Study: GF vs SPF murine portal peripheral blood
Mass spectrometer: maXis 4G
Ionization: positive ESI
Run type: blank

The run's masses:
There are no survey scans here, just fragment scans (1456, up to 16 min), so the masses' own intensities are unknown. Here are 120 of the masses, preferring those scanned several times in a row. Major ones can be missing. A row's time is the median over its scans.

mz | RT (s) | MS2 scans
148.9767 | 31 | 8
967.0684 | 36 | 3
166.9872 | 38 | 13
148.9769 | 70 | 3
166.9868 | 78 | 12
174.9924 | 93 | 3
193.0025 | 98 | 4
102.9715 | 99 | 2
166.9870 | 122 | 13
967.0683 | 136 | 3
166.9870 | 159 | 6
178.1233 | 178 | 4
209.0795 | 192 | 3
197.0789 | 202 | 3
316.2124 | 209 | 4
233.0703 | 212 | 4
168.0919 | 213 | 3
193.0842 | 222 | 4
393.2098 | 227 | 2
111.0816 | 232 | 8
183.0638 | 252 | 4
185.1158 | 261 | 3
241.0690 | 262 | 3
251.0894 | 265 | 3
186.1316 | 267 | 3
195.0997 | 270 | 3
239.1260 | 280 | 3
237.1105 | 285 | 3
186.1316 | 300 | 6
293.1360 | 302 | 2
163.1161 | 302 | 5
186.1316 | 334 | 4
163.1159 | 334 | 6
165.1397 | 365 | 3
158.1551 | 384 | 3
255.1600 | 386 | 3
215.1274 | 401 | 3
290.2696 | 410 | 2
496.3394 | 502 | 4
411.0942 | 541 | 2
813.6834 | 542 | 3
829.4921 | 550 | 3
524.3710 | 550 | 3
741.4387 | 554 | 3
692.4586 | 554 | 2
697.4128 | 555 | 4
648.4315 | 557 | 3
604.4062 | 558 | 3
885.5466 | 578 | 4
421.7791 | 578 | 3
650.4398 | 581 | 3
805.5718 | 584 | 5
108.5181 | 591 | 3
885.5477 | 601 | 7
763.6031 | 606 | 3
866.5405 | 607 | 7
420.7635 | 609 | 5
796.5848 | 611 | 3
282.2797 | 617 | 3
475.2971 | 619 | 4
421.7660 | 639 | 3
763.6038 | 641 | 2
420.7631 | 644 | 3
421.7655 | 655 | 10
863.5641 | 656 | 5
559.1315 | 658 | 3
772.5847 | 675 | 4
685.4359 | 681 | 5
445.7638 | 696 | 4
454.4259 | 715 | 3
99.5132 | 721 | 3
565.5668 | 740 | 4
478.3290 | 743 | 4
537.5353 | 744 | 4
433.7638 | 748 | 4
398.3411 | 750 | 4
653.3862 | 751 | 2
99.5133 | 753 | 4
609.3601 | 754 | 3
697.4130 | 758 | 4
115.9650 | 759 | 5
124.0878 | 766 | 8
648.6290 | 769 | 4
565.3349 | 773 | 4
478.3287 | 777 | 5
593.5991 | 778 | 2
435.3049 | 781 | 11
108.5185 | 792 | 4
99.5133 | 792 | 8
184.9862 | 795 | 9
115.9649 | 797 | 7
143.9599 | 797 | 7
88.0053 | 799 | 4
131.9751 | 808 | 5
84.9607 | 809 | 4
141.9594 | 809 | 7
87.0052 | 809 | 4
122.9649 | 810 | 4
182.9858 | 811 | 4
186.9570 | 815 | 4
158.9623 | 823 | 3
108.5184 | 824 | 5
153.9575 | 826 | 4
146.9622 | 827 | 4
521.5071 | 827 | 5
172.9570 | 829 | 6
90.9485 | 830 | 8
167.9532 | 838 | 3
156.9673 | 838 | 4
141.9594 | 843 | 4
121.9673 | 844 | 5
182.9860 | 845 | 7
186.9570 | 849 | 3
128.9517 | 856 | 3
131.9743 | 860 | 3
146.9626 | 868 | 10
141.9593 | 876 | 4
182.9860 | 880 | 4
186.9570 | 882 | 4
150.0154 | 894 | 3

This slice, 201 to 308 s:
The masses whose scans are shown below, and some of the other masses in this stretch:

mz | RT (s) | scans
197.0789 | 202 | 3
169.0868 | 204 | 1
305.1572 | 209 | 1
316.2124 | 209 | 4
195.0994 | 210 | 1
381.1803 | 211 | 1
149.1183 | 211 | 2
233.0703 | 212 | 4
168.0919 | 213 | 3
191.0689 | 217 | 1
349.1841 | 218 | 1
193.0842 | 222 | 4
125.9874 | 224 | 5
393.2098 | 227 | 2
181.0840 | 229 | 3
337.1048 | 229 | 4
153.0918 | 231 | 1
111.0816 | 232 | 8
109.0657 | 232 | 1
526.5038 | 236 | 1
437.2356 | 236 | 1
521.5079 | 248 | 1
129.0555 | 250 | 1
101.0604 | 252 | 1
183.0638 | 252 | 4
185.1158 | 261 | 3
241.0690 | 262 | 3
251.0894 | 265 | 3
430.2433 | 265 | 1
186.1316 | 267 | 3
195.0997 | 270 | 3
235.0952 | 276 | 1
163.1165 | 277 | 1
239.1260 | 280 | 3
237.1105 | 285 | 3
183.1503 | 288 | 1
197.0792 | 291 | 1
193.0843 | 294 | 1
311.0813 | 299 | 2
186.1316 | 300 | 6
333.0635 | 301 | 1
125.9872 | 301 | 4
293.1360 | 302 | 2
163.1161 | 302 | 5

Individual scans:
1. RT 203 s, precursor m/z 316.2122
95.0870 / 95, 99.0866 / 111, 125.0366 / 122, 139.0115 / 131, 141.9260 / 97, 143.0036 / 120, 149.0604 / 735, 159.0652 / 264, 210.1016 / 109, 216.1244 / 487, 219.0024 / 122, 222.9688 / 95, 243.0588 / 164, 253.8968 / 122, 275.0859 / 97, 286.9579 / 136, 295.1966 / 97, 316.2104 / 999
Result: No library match. No confident formula.

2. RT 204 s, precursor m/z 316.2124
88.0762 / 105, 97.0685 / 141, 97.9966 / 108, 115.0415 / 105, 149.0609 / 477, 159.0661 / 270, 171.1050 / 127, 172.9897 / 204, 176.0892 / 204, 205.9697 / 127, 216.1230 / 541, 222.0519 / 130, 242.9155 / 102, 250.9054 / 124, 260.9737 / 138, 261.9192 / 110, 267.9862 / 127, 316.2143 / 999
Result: Tentative composition C16H30NO5+. This scan alone may not settle the call.

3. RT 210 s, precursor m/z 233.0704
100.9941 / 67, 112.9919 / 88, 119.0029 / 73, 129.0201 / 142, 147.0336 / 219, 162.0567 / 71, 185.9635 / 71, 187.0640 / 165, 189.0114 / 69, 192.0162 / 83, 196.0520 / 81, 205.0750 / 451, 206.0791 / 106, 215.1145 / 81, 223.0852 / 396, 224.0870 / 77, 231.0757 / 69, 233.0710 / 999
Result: Tentative composition C15H9N2O+. This scan alone may not settle the call.

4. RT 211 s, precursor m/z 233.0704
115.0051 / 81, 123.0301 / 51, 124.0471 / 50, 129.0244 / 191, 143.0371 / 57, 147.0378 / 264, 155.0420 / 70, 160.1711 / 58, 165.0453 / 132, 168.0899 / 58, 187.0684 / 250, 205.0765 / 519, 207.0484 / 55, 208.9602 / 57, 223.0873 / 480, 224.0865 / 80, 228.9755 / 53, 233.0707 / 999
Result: Probably not a sample metabolite as such: calcium adduct ion, CaC9H16NO2Na+. Estimated probability 0.52.

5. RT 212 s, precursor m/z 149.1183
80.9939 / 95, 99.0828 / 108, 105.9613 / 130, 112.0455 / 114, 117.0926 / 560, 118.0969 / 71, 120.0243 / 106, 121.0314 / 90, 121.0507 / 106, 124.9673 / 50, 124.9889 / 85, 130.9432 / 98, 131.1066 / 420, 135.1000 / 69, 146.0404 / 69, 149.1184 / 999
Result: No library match. No confident formula. Losses from the precursor: CH4O to 117.0926.

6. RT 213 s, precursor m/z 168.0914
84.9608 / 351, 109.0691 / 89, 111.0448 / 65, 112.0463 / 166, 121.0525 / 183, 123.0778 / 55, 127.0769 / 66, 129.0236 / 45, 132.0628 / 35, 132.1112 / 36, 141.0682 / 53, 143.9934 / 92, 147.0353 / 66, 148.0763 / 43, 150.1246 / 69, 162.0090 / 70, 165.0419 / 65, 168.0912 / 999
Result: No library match. No confident formula.

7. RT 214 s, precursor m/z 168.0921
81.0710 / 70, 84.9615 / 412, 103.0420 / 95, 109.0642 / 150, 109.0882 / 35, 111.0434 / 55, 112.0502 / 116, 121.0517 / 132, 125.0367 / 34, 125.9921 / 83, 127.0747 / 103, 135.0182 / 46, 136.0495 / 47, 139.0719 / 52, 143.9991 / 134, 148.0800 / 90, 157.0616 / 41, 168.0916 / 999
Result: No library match. No confident formula.

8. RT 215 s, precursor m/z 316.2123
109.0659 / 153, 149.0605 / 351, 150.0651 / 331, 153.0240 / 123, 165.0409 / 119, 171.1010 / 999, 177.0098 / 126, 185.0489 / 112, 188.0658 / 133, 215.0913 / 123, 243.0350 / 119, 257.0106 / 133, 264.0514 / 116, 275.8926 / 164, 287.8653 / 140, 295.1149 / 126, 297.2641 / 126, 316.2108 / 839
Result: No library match. No confident formula.

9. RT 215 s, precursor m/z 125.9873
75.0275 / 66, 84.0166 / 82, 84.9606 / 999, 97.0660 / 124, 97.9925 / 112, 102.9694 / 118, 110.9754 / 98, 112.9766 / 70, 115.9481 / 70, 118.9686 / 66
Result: Reads as inorganic or metal-containing ion. Estimated probability 0.80.

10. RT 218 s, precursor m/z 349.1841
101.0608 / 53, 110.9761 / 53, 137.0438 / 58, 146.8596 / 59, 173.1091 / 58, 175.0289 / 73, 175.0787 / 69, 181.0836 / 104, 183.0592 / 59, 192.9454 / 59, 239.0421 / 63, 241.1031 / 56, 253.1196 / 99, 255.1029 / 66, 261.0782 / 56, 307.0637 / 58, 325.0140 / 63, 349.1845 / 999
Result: Tentative composition C14H30NaO8+. Another ion of the same compound would help confirm this.

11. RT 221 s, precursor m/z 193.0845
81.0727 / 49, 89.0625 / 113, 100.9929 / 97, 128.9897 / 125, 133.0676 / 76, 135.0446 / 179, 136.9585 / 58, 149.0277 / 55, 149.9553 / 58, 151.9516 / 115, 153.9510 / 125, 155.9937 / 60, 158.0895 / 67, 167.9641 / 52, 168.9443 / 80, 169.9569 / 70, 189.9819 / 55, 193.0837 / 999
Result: Reads as inorganic or metal-containing ion. This scan alone may not settle the call. Estimated probability 0.78.

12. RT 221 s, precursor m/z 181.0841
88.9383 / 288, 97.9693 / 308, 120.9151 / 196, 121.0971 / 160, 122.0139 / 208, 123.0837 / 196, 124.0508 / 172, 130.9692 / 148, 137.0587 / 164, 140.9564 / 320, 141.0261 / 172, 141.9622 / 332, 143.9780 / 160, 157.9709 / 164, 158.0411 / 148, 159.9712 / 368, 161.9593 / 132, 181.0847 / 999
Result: Reads as inorganic or metal-containing ion. This scan alone may not settle the call. Estimated probability 0.77.

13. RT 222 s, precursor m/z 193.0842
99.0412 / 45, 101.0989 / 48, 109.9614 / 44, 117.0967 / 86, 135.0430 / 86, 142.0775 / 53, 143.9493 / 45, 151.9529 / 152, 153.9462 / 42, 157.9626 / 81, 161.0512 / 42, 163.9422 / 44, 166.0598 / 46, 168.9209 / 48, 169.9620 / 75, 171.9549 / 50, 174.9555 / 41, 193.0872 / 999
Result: Reads as inorganic or metal-containing ion. This scan alone may not settle the call. Estimated probability 0.78.

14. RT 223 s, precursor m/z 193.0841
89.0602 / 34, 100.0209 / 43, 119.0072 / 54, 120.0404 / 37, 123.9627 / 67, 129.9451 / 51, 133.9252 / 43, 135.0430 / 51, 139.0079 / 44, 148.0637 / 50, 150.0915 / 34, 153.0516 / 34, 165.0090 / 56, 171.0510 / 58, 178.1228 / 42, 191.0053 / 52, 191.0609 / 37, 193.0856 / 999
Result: Reads as inorganic or metal-containing ion. This scan alone may not settle the call. Estimated probability 0.76.

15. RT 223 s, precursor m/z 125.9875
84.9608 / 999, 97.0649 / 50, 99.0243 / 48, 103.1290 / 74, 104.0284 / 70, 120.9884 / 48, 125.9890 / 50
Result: Reads as inorganic or metal-containing ion. Estimated probability 0.80.

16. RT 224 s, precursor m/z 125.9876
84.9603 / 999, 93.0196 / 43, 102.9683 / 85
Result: Reads as inorganic or metal-containing ion. This scan alone may not settle the call. Estimated probability 0.74.

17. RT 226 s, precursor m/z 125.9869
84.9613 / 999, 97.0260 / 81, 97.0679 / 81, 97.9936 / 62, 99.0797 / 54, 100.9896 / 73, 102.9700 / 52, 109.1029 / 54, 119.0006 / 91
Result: Reads as inorganic or metal-containing ion. Estimated probability 0.80.

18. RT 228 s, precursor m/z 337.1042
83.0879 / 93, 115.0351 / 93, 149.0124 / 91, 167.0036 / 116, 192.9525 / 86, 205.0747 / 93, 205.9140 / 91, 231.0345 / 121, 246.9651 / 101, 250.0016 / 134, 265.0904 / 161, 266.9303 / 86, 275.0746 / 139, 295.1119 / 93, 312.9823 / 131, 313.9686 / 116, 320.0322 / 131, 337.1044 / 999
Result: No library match. No confident formula.

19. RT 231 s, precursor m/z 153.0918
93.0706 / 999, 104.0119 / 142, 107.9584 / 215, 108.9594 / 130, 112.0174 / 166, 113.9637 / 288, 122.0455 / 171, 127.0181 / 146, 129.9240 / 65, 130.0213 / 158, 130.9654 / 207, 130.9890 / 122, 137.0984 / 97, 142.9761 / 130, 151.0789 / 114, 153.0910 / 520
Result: Tentative composition C9H13O2+. Another ion of the same compound would help confirm this.

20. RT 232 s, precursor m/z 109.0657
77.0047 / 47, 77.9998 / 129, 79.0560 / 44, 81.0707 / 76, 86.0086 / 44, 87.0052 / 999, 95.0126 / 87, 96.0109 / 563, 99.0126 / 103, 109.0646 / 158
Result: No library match. No confident formula.

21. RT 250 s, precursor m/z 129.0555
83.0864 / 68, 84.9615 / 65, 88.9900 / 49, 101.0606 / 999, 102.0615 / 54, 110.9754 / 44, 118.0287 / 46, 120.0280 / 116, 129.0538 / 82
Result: Tentative composition C6H9O3+. This scan alone may not settle the call. Estimated probability 0.78.
Peak formulas, by exact mass: 101.0606: C5H9O2+ (loss of CO)
Ranked candidates: adipic acid, O=C(O)CCCCC(=O)O as [M+H-H2O]+ 0.26; 4-methoxy-2-methyl-2H-furan-5-one, COC1=CC(C)OC1=O as [M+H]+ 0.06; Monomethyl glutaric acid, COC(=O)CCCC(=O)O as [M+H-H2O]+ 0.05; 2-Methylglutaric acid, CC(CCC(=O)O)C(=O)O as [M+H-H2O]+ 0.03; none of these 0.60

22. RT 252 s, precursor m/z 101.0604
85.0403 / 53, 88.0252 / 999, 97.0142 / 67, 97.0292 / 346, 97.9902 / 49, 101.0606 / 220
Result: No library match. No confident formula.

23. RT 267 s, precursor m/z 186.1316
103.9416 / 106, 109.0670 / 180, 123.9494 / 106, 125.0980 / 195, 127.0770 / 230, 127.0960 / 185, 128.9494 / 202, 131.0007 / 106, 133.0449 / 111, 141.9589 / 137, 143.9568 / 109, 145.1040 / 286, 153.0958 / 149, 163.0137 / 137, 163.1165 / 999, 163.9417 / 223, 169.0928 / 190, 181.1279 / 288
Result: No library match. No confident formula.

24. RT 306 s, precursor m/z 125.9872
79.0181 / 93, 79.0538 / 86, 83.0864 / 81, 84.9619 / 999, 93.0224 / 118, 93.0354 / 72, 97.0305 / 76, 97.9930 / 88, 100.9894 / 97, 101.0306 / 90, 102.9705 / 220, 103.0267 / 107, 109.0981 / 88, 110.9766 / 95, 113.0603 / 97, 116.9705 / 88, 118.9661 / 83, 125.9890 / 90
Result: Reads as inorganic or metal-containing ion. This scan alone may not settle the call. Estimated probability 0.59.

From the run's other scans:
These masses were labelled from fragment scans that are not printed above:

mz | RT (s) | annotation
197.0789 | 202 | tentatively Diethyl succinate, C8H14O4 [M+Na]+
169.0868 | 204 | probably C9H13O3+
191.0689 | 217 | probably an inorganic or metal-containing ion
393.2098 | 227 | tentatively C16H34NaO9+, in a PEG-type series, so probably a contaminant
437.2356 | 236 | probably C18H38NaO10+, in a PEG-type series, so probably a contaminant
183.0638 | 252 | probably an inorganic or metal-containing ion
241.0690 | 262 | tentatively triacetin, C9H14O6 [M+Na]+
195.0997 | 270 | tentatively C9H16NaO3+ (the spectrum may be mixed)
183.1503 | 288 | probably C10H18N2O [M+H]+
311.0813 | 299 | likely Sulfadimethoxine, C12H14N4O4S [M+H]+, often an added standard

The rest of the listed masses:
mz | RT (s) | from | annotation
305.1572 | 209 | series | probably a PEG-type polymer or detergent, in a series with steps of C2H4O
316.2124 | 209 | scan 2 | tentatively C16H30NO5+
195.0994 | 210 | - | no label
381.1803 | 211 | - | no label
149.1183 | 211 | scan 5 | no label
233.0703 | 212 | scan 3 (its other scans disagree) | tentatively C15H9N2O+
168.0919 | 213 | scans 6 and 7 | no label
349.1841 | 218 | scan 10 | tentatively C14H30NaO8+, in a PEG-type series, so probably a contaminant
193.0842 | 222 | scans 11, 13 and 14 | probably an inorganic or metal-containing ion
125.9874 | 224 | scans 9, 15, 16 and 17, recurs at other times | probably an inorganic or metal-containing ion (perhaps background, or a peak's tail)
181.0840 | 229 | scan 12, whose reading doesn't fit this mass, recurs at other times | no label (perhaps background, or a peak's tail)
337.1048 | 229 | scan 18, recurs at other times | no label (perhaps background, or a peak's tail)
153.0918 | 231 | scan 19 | tentatively C9H13O2+
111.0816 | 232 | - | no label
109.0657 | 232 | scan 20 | no label
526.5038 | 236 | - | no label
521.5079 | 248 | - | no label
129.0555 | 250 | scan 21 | tentatively C6H9O3+
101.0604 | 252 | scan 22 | no label
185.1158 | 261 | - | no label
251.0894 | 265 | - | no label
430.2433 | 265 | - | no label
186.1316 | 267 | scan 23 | no label
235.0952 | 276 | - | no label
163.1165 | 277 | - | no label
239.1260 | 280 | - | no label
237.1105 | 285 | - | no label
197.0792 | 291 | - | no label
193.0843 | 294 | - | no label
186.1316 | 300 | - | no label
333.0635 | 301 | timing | probably [M+Na]+ of the molecule that gives 311.0813 (likely Sulfadimethoxine), often an added standard
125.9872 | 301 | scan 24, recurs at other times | probably an inorganic or metal-containing ion (perhaps background, or a peak's tail)
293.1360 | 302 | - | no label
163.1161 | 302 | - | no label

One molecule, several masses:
- At 299 s, 2 masses probably come from one molecule, likely Sulfadimethoxine (C12H14N4O4S), often an added standard: 311.0813 [M+H]+ and 333.0635 [M+Na]+.